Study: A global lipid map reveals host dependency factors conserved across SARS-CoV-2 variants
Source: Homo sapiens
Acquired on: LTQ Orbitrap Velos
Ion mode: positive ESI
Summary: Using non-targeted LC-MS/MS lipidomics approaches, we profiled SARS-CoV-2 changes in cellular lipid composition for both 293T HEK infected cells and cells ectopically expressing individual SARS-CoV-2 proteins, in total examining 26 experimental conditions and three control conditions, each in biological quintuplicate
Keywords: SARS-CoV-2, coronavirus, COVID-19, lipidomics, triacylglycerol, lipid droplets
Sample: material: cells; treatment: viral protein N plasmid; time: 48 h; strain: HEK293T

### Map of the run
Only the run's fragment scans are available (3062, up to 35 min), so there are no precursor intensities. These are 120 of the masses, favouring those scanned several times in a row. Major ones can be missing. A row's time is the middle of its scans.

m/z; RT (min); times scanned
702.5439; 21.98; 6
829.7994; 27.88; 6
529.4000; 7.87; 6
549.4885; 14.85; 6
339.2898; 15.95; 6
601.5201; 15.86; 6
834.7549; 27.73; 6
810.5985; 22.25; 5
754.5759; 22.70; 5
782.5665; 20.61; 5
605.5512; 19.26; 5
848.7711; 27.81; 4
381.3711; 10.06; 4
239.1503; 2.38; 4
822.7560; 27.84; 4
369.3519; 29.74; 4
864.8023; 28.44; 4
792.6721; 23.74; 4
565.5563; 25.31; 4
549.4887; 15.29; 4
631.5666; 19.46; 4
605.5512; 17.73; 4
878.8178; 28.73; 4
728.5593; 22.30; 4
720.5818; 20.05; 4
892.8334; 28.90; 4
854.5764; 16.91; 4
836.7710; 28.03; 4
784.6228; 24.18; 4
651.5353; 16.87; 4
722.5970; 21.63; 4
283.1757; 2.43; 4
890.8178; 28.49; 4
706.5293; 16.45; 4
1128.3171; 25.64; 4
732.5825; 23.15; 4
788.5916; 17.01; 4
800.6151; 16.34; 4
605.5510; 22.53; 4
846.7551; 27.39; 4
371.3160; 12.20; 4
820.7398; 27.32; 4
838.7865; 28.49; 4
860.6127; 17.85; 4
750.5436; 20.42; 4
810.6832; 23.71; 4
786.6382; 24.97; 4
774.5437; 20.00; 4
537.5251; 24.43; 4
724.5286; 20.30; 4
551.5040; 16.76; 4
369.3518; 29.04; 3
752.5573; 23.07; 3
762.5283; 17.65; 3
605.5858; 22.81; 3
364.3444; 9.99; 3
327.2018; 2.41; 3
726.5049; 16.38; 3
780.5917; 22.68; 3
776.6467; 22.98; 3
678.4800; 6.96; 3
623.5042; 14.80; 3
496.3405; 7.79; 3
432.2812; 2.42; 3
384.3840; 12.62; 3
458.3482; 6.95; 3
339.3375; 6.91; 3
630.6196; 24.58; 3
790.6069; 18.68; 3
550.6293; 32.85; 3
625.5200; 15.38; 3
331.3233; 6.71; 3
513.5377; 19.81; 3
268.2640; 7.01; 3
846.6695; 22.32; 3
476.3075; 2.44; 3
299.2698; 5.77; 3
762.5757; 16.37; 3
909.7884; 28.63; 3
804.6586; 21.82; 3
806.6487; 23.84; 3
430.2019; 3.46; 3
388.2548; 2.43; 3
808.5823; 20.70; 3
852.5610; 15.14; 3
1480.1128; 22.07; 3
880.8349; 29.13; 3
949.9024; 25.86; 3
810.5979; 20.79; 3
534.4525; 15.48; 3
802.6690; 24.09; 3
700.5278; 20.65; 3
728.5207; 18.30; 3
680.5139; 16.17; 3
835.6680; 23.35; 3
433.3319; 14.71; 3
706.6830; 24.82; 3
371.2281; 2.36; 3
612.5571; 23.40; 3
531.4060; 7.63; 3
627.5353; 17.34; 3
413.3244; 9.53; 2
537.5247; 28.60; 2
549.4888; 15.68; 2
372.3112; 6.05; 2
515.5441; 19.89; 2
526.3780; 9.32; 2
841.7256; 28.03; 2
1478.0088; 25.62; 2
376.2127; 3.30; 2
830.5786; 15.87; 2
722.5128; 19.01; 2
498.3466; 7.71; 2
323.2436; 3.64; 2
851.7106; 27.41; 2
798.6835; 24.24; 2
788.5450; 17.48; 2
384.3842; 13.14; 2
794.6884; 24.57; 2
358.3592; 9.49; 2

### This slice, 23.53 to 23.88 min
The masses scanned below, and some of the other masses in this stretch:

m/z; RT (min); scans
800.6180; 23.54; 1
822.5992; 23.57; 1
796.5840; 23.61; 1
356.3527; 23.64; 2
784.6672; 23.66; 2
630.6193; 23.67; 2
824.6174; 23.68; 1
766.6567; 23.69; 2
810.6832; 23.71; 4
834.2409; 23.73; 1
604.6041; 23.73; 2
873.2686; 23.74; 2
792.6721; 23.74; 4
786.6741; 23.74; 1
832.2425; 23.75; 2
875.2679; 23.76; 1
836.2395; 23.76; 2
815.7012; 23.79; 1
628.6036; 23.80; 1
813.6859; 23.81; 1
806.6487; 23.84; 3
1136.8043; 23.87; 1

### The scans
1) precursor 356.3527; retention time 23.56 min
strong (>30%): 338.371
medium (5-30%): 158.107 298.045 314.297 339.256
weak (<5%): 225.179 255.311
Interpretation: The ion is C22H46NO2+. Much of the strong signal is not assigned to this ion.

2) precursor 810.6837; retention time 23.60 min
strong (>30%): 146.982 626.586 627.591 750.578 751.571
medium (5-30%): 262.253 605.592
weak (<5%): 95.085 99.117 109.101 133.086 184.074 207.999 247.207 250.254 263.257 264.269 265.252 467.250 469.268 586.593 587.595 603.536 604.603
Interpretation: Ion formula probably C48H92NO8+.

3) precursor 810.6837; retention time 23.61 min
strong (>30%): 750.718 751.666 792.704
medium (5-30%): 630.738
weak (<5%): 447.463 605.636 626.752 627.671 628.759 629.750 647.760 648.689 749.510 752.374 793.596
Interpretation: Ion formula probably C48H92NO8+. This scan alone may not settle the call. Much of the strong signal is not assigned to this ion.

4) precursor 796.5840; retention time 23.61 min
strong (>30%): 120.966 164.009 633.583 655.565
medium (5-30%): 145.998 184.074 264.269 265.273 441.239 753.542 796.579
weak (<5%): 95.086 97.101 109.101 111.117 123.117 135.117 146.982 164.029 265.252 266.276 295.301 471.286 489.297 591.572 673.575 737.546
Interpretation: Ion formula probably C43H84NNaO8P+. (p = 0.71).
Fragment ions:
- 796.579: C43H84NNaO8P+ precursor
- 753.542: C41H79NaO8P+ (loss of C2H5N)
- 655.565: C41H76NaO4+
- 633.583: C41H77O4+
- 441.239: C21H39NaO6P+
- 264.269: C18H34N+
- 164.009: C2H8NNaO4P+
- 145.998: C2H6NNaO3P+

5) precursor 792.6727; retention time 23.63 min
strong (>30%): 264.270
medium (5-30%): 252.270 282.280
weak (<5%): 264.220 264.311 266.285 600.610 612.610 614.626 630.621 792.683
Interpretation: Likely the lipid HexCer 42:2;O2 (C48H91NO8, [M+H-H2O]+). (p = 0.82).
Fragment ions:
- 614.626: C42H80NO+
- 282.280: C18H36NO+
- 264.270: C18H34N+
- 252.270: C17H34N+

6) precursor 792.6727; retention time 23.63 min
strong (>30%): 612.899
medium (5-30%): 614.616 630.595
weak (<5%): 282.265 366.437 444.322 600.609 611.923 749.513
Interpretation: The ion is C48H90NO7+. This scan alone may not settle the call. Much of the strong signal is not assigned to this ion.

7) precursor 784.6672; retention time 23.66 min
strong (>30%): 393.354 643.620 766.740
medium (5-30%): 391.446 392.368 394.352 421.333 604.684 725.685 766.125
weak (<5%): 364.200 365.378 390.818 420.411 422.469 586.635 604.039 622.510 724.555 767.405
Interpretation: Ion formula probably C46H90NO8+. This scan alone may not settle the call. Much of the strong signal is not assigned to this ion.

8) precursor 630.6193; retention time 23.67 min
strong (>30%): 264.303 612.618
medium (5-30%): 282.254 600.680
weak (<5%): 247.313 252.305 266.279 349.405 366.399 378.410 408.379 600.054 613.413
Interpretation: The ion is C42H80NO2+. This scan alone may not settle the call. Much of the strong signal is not assigned to this ion.

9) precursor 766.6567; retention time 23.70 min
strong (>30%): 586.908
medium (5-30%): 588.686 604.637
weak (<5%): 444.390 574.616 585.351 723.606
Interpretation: The ion is C46H88NO7+. This scan alone may not settle the call. Much of the strong signal is not assigned to this ion.

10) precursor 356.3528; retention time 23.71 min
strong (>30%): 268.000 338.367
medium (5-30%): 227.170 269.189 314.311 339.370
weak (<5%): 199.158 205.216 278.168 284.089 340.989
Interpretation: Ion formula probably C22H46NO2+. Much of the strong signal is not assigned to this ion.

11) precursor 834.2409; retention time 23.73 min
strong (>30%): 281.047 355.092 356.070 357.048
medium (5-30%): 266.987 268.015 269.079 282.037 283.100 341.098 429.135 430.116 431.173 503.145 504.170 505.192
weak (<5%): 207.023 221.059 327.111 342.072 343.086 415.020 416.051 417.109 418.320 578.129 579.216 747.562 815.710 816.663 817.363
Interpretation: Likely siloxane background ion. This scan alone may not settle the call. (p = 0.93)

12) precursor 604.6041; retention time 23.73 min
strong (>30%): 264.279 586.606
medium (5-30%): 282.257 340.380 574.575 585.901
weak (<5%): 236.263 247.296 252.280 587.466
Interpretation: The ion is C40H78NO2+. This scan alone may not settle the call.

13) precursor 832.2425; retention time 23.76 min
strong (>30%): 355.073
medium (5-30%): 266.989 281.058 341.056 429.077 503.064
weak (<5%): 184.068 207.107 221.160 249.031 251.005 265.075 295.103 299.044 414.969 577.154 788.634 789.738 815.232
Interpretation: Likely siloxane background ion. This scan alone may not settle the call. (p = 0.93)

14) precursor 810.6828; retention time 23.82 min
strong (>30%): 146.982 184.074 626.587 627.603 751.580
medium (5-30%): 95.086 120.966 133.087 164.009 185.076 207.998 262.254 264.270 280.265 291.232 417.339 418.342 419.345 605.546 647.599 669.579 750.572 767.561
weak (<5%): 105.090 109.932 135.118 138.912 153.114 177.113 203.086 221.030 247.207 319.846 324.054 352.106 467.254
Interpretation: Low-mass fragments fit 133.087 C6H13O3+, 95.086 C7H11+.

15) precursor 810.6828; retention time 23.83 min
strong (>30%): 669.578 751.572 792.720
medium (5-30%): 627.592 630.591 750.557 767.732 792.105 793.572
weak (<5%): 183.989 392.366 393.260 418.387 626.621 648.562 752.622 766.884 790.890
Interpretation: Ion formula probably C48H92NO8+. This scan alone may not settle the call. Much of the strong signal is not assigned to this ion.

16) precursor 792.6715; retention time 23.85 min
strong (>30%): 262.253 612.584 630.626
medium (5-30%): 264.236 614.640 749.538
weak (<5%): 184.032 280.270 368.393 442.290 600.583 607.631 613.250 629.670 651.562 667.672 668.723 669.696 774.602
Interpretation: Tentatively the lipid HexCer 42:2;O2 (C48H91NO8, [M+H-H2O]+). This scan alone may not settle the call. (p = 0.57).
Fragment ions:
- 612.584: C42H76O2+•
- 262.253: C18H32N+

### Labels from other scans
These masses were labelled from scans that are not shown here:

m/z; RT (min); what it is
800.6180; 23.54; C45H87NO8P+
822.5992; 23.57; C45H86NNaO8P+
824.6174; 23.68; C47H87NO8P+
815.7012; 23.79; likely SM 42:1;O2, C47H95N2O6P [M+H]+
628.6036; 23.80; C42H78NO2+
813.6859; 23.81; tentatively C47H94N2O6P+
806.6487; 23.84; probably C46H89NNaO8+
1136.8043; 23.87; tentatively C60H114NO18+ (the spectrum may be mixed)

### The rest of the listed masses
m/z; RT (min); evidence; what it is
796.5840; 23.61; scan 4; tentatively C43H84NNaO8P+
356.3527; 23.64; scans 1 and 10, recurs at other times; probably C22H46NO2+ (the spectrum may be mixed) (perhaps background, or a peak's tail)
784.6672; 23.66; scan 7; tentatively C46H90NO8+ (the spectrum may be mixed)
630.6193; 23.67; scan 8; probably C42H80NO2+ (the spectrum may be mixed)
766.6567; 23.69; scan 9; probably C46H88NO7+ (the spectrum may be mixed)
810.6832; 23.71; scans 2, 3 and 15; tentatively C48H92NO8+
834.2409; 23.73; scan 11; probably a siloxane background ion
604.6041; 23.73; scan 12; probably C40H78NO2+
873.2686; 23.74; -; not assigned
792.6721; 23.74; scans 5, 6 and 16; likely HexCer 42:2;O2, C48H91NO8 [M+H-H2O]+
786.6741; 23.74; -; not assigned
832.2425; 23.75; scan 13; probably a siloxane background ion
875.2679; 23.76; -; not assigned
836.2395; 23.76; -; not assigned